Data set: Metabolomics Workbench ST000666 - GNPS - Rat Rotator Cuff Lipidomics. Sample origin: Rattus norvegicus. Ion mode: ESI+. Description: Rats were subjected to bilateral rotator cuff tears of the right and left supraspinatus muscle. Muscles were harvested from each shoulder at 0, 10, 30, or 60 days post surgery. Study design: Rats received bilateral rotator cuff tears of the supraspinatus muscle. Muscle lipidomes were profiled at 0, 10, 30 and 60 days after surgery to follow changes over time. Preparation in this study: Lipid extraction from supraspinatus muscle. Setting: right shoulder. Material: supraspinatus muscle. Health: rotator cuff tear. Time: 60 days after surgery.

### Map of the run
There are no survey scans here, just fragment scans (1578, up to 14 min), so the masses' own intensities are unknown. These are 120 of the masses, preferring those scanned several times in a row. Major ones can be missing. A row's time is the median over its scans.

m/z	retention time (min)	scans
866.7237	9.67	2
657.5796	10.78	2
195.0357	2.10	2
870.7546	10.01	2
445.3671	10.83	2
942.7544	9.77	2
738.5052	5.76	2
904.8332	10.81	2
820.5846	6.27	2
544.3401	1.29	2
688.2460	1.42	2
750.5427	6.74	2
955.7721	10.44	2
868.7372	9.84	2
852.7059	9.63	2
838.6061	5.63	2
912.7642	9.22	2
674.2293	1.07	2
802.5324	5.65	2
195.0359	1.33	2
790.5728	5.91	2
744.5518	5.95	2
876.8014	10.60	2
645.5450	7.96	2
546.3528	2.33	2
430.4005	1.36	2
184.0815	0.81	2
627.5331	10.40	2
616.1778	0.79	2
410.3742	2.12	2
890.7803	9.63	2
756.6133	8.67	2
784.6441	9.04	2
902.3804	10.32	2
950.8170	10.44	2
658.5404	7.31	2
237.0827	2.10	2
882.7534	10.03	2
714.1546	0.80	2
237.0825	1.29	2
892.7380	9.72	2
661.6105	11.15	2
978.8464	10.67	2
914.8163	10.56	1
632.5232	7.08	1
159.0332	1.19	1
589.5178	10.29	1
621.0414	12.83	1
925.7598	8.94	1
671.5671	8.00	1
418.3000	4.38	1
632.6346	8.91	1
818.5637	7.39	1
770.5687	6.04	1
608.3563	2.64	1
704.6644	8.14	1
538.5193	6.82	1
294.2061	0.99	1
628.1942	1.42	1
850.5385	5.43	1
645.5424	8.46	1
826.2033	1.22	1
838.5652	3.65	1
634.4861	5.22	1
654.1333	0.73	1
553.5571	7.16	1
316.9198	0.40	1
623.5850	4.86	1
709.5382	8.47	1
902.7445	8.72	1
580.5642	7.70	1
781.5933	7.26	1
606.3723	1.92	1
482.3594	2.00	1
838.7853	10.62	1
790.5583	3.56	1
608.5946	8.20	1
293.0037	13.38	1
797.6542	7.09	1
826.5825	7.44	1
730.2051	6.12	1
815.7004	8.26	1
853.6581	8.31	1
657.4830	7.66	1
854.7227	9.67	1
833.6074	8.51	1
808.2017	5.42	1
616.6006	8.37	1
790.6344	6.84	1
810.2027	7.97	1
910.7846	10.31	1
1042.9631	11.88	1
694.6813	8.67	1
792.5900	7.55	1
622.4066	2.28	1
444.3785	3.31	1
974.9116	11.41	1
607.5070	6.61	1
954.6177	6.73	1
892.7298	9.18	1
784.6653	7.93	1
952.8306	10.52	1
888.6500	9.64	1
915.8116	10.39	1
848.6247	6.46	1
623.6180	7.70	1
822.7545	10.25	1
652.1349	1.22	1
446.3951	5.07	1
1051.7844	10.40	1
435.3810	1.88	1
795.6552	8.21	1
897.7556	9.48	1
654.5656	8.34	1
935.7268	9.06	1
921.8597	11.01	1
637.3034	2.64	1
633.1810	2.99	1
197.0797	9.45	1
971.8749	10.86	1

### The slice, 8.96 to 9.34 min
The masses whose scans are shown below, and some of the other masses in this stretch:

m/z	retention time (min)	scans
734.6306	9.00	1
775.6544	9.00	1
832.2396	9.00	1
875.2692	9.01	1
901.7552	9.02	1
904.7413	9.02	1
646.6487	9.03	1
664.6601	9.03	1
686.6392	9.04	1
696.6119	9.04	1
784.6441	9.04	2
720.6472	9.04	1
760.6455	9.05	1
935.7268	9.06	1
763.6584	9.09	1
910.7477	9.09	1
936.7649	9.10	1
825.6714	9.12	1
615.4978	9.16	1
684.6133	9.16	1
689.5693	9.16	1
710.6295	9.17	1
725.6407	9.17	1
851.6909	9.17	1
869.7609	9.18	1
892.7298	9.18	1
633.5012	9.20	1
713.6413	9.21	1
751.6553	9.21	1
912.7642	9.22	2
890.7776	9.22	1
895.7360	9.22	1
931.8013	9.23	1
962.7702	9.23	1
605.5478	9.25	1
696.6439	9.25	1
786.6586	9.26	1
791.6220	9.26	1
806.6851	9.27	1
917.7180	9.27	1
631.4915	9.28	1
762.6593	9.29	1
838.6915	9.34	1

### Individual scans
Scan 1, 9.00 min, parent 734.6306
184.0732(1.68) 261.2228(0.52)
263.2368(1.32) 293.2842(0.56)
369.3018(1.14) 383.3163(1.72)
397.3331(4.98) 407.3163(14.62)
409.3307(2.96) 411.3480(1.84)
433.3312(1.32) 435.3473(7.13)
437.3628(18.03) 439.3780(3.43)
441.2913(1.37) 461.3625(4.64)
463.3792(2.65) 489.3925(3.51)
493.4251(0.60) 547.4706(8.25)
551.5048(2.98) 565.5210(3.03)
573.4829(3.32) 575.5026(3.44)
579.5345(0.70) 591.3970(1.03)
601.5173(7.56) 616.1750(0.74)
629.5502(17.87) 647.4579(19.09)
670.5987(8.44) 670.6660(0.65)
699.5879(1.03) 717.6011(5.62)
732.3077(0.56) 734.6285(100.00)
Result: Formula only (level 4): ion C45H84NO6+; adduct uncertain.
Fragment ions:
- 263.2368 C18H31O+
- 369.3018 C22H41O4+
- 383.3163 C23H43O4+
- 397.3331 C24H45O4+
- 407.3163 C25H43O4+
- 409.3307 C25H45O4+
- 411.3480 C25H47O4+
- 433.3312 C27H45O4+
- 435.3473 C27H47O4+
- 437.3628 C27H49O4+
- 439.3780 C27H51O4+
- 461.3625 C29H49O4+
- 463.3792 C29H51O4+
- 489.3925 C31H53O4+
- 547.4706 C35H63O4+
- 551.5048 C35H67O4+
- 565.5210 C36H69O4+
- 575.5026 C37H67O4+
- 601.5173 C39H69O4+
- 629.5502 C41H73O4+
- 670.5987 C40H80NO6+ (loss of C5H4)
- 717.6011 C45H81O6+ (loss of NH3)
- 734.6285 C45H84NO6+ (precursor)

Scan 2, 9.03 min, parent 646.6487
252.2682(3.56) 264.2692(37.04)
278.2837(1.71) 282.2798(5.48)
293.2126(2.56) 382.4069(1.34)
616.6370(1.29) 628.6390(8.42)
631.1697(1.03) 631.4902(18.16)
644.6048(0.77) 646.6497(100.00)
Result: Ion formula C43H84NO2+; adduct and structure open.
Fragment ions:
- 252.2682 C17H34N+
- 264.2692 C18H34N+
- 278.2837 C19H36N+
- 282.2798 C18H36NO+
- 628.6390 C43H82NO+ (loss of H2O)
- 646.6497 C43H84NO2+ (precursor)

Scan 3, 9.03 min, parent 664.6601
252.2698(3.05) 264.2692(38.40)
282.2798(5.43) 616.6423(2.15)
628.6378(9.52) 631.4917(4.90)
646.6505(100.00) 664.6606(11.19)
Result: Lipid: Cer 18:1;O2/25:0 (C43H85NO3, [M+H]+). Double-bond positions are not determined.
Fragment ions:
- 264.2692 C18H34N+
- 282.2798 C18H36NO+
- 628.6378 C43H82NO+ (loss of 2 H2O)
- 646.6505 C43H84NO2+ (loss of H2O)
- 664.6606 C43H86NO3+ (precursor)

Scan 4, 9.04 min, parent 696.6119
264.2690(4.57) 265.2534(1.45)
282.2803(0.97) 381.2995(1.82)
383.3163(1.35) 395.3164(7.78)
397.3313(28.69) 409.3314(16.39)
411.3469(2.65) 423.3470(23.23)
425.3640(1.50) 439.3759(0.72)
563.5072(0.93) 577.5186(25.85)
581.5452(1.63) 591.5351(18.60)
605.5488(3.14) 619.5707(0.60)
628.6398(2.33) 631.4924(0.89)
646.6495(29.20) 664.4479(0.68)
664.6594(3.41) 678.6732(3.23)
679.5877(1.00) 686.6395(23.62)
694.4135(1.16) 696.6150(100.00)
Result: [M+NH4]+ of TG 39:1, C42H78O6 (rule-based lipid annotation).
Fragment ions:
- 264.2690 C18H34N+
- 265.2534 C18H33O+
- 381.2995 C23H41O4+
- 383.3163 C23H43O4+
- 395.3164 C24H43O4+
- 397.3313 C24H45O4+
- 409.3314 C25H45O4+
- 411.3469 C25H47O4+
- 423.3470 C26H47O4+
- 425.3640 C26H49O4+
- 577.5186 C37H69O4+
- 591.5351 C38H71O4+
- 605.5488 C39H73O4+ (loss of C3H9NO2)
- 696.6150 C42H82NO6+ (precursor)

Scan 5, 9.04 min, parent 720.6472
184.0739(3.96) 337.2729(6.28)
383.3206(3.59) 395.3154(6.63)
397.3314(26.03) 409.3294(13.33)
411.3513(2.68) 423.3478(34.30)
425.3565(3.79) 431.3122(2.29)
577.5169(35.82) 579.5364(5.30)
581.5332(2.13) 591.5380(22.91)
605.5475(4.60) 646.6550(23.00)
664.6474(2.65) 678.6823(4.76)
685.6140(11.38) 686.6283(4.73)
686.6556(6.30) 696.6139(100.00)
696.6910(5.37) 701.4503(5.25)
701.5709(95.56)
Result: Best ion formula, uncertain: C45H86NO5+. This scan alone may not settle the call. Some main peaks are unassigned, so the spectrum may be mixed.

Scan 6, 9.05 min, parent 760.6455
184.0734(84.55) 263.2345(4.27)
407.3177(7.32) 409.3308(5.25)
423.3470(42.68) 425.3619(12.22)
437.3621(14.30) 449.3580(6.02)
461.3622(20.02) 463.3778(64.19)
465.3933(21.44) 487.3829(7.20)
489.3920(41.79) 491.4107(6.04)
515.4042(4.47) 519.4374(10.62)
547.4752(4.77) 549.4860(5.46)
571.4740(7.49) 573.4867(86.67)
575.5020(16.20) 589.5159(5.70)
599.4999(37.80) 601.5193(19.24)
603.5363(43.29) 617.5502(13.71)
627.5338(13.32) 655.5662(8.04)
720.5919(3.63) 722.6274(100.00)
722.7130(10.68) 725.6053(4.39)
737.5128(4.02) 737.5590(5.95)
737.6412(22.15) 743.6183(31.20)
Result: Precursor ion composition C47H86NO6+; no structure assigned.
Fragment ions:
- 407.3177 C25H43O4+
- 409.3308 C25H45O4+
- 423.3470 C26H47O4+
- 425.3619 C26H49O4+
- 437.3621 C27H49O4+
- 461.3622 C29H49O4+
- 463.3778 C29H51O4+
- 465.3933 C29H53O4+
- 489.3920 C31H53O4+
- 491.4107 C31H55O4+
- 547.4752 C35H63O4+
- 549.4860 C35H65O4+
- 571.4740 C37H63O4+
- 573.4867 C37H65O4+
- 575.5020 C37H67O4+
- 601.5193 C39H69O4+
- 603.5363 C39H71O4+
- 617.5502 C40H73O4+
- 627.5338 C41H71O4+
- 655.5662 C43H75O4+
- 722.6274 C44H84NO6+ (loss of C3H2)
- 725.6053 C47H81O5+ (loss of H2O + NH3)
- 743.6183 C47H83O6+ (loss of NH3)

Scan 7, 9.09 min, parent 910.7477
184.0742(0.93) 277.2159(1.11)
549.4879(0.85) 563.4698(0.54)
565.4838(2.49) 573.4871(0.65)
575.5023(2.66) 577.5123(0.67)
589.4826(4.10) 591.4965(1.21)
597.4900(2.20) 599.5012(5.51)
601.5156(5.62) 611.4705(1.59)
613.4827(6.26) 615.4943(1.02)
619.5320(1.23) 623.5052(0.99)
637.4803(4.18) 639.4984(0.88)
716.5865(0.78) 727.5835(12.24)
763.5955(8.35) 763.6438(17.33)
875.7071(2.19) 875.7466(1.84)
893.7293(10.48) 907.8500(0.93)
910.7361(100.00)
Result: Ion formula C55H101NNaO7+; adduct and structure open. Another ion of the same compound would help confirm this.
Fragment ions:
- 277.2159 C18H29O2+
- 565.4838 C35H65O5+
- 597.4900 C39H65O4+
- 601.5156 C37H70NaO4+
- 615.4943 C37H68NaO5+
- 619.5320 C39H71O5+
- 637.4803 C39H66NaO5+
- 639.4984 C39H68NaO5+
- 716.5865 C44H78NO6+
- 727.5835 C44H80NaO6+

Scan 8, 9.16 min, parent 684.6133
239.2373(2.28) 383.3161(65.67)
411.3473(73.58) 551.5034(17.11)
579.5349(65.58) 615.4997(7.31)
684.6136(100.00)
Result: Lipid: TG 38:0 (C41H78O6, [M+NH4]+). Only the total of carbons and double bonds is known.
Fragment ions:
- 383.3161 C23H43O4+
- 411.3473 C25H47O4+
- 551.5034 C35H67O4+
- 579.5349 C37H71O4+
- 684.6136 C41H82NO6+ (precursor)

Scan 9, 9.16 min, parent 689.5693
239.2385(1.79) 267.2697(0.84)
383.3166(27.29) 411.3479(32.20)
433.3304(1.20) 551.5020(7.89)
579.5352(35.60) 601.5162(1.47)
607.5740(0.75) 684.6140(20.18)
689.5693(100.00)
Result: Elutes with scan 8, and the two masses fit one molecule, C41H78O6, as [M+NH4]+ there and [M+Na]+ here. That would make the ion C41H78NaO6+.
Fragment ions:
- 383.3166 C23H43O4+
- 411.3479 C25H47O4+
- 601.5162 C37H70NaO4+ (loss of C4H8O2)
- 689.5693 C41H78NaO6+ (precursor)

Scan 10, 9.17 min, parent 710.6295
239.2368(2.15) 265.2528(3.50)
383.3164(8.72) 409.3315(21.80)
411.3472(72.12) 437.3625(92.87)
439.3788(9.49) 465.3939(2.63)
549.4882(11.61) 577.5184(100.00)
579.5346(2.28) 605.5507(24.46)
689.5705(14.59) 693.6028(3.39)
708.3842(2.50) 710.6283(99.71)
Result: Lipid: TG 40:1 (C43H80O6, [M+NH4]+).
Fragment ions:
- 383.3164 C23H43O4+
- 409.3315 C25H45O4+
- 411.3472 C25H47O4+
- 437.3625 C27H49O4+
- 439.3788 C27H51O4+
- 549.4882 C35H65O4+
- 577.5184 C37H69O4+
- 605.5507 C39H73O4+
- 710.6283 C43H84NO6+ (precursor)

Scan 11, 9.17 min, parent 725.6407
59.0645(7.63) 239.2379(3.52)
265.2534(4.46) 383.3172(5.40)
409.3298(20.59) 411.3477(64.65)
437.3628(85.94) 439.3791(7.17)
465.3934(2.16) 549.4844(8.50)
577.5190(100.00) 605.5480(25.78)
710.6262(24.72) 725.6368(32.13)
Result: Ion formula C43H85N2O6+; adduct and structure open. Another ion of the same compound would help confirm this.
Fragment ions:
- 265.2534 C18H33O+
- 383.3172 C23H43O4+
- 409.3298 C25H45O4+
- 411.3477 C25H47O4+
- 437.3628 C27H49O4+
- 439.3791 C27H51O4+
- 549.4844 C30H65N2O6+
- 577.5190 C37H69O4+
- 725.6368 C43H85N2O6+ (precursor)

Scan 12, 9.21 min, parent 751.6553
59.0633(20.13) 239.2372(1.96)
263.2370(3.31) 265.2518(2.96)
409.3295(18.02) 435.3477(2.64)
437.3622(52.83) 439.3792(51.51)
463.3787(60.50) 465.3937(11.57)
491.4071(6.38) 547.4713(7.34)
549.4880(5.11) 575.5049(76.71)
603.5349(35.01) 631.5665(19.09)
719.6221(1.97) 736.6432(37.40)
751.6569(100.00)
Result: Ion formula C45H87N2O6+; adduct and structure open. Another ion of the same compound would help confirm this.
Fragment ions:
- 263.2370 C18H31O+
- 437.3622 C27H49O4+
- 439.3792 C27H51O4+
- 463.3787 C29H51O4+
- 465.3937 C29H53O4+
- 491.4071 C26H55N2O6+
- 549.4880 C35H65O4+
- 575.5049 C37H67O4+
- 603.5349 C39H71O4+
- 631.5665 C41H75O4+
- 751.6569 C45H87N2O6+ (precursor)

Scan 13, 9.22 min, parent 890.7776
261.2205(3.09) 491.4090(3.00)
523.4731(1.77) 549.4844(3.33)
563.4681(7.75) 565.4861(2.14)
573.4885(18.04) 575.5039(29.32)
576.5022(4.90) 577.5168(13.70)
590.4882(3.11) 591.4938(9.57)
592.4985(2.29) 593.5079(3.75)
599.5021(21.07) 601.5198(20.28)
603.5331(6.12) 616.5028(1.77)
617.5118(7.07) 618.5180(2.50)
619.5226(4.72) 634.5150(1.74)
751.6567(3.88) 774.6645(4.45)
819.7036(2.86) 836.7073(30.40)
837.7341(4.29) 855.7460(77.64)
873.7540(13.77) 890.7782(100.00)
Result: C55H104NO7+; most likely C55H100O7 as [M+NH4]+. No structure assigned.
Fragment ions:
- 563.4681 C35H63O5+
- 573.4885 C37H65O4+
- 575.5039 C37H67O4+
- 577.5168 C37H69O4+
- 601.5198 C39H69O4+
- 603.5331 C39H71O4+
- 617.5118 C39H69O5+
- 774.6645 C48H88NO6+
- 837.7341 C55H97O5+ (loss of 2 H2O + NH3)
- 855.7460 C55H99O6+ (loss of H2O + NH3)
- 873.7540 C55H101O7+ (loss of NH3)
- 890.7782 C55H104NO7+ (precursor)

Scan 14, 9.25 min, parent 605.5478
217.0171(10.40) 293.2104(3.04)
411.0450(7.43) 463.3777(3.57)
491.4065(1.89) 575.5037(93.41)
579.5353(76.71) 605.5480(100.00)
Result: Tentative formulas, best first: C39H73O4+ 0.40; C37H74NaO4+ 0.10.

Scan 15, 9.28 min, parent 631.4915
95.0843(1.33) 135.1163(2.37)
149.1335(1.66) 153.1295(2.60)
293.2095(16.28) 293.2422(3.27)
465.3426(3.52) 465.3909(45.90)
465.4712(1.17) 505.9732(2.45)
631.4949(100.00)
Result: Best ion formula, uncertain: C37H68NaO6+.
Fragment ions:
- 135.1163 C10H15+
- 293.2095 C16H30NaO3+
- 465.3909 C27H54NaO4+
- 631.4949 C37H68NaO6+ (precursor)

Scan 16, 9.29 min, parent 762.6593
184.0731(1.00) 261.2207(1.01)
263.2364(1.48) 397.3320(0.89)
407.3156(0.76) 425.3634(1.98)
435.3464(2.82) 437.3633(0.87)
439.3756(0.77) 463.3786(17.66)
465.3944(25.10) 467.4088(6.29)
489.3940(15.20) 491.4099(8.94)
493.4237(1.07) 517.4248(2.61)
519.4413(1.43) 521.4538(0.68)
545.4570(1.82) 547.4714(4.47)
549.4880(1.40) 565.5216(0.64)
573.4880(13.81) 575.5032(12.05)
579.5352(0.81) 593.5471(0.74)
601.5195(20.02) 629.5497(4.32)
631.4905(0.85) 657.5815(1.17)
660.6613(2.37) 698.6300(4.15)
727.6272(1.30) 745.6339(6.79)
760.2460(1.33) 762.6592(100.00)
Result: [M+NH4]+ of TG 44:3, C47H84O6 (rule-based lipid annotation).
Fragment ions:
- 261.2207 C18H29O+
- 263.2364 C18H31O+
- 425.3634 C26H49O4+
- 435.3464 C27H47O4+
- 463.3786 C29H51O4+
- 465.3944 C29H53O4+
- 467.4088 C29H55O4+
- 489.3940 C31H53O4+
- 491.4099 C31H55O4+
- 493.4237 C31H57O4+
- 517.4248 C33H57O4+
- 519.4413 C33H59O4+
- 545.4570 C35H61O4+
- 547.4714 C35H63O4+
- 549.4880 C35H65O4+
- 573.4880 C37H65O4+
- 575.5032 C37H67O4+
- 601.5195 C39H69O4+
- 629.5497 C41H73O4+
- 657.5815 C43H77O4+
- 698.6300 C42H84NO6+ (loss of C5H4)
- 727.6272 C47H83O5+ (loss of H2O + NH3)
- 745.6339 C47H85O6+ (loss of NH3)
- 762.6592 C47H88NO6+ (precursor)

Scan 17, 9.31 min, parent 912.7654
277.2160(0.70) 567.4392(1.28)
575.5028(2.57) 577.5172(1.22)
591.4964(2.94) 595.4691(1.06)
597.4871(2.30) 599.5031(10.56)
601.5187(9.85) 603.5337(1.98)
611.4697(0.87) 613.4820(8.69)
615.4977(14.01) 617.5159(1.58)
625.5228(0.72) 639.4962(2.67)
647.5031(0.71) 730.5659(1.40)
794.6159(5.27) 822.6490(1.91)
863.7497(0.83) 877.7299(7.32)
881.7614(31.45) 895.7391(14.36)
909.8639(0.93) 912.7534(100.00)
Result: Ion formula C57H102NO7+; adduct and structure open. Class: Glycerolipids.
Fragment ions:
- 567.4392 C37H59O4+
- 575.5028 C37H67O4+
- 591.4964 C37H67O5+
- 597.4871 C39H65O4+
- 599.5031 C39H67O4+
- 601.5187 C39H69O4+
- 603.5337 C39H71O4+
- 613.4820 C39H65O5+
- 615.4977 C39H67O5+
- 617.5159 C39H69O5+
- 639.4962 C41H67O5+
- 730.5659 C44H76NO7+
- 877.7299 C57H97O6+ (loss of H2O + NH3)
- 895.7391 C57H99O7+ (loss of NH3)

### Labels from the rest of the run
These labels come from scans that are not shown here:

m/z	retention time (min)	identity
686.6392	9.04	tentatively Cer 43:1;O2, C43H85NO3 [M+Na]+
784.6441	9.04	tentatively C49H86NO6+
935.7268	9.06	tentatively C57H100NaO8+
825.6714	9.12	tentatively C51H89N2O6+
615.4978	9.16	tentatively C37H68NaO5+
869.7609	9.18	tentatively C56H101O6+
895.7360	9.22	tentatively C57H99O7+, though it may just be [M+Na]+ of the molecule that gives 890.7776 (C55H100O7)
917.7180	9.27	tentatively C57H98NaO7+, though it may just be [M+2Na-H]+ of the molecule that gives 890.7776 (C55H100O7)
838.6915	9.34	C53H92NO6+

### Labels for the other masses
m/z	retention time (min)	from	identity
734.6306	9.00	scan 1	C45H84NO6+
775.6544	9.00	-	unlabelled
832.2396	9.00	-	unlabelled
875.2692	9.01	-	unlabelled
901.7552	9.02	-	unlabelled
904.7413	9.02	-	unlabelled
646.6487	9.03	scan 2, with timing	probably [M+H-H2O]+ of the molecule that gives 664.6601 (Cer 18:1;O2/25:0)
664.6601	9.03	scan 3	Cer 18:1;O2/25:0, C43H85NO3 [M+H]+
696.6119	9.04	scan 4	TG 39:1, C42H78O6 [M+NH4]+
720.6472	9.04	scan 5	tentatively C45H86NO5+ (the spectrum may be mixed)
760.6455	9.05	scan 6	C47H86NO6+
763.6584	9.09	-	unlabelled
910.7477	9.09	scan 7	probably C55H101NNaO7+
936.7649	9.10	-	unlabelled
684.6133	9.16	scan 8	TG 38:0, C41H78O6 [M+NH4]+
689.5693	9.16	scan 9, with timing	probably [M+Na]+ of the molecule that gives 684.6133 (TG 38:0)
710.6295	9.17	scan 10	TG 40:1, C43H80O6 [M+NH4]+
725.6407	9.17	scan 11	probably C43H85N2O6+
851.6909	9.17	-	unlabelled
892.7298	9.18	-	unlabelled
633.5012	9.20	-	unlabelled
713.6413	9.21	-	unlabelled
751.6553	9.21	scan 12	probably C45H87N2O6+
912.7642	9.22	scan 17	C57H102NO7+
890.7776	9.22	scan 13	probably C55H100O7 [M+NH4]+
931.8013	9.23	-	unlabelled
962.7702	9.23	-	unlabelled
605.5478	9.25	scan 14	unlabelled
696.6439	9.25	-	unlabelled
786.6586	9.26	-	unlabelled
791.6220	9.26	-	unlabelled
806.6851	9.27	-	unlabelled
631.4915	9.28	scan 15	tentatively C37H68NaO6+
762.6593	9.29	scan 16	TG 44:3, C47H84O6 [M+NH4]+

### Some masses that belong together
- At 9.03 min, 2 masses probably come from one molecule, Cer 18:1;O2/25:0 (C43H85NO3): 664.6601 [M+H]+ and 646.6487 [M+H-H2O]+.
- At 9.16 min, 2 masses probably come from one molecule, TG 38:0 (C41H78O6): 684.6133 [M+NH4]+ and 689.5693 [M+Na]+.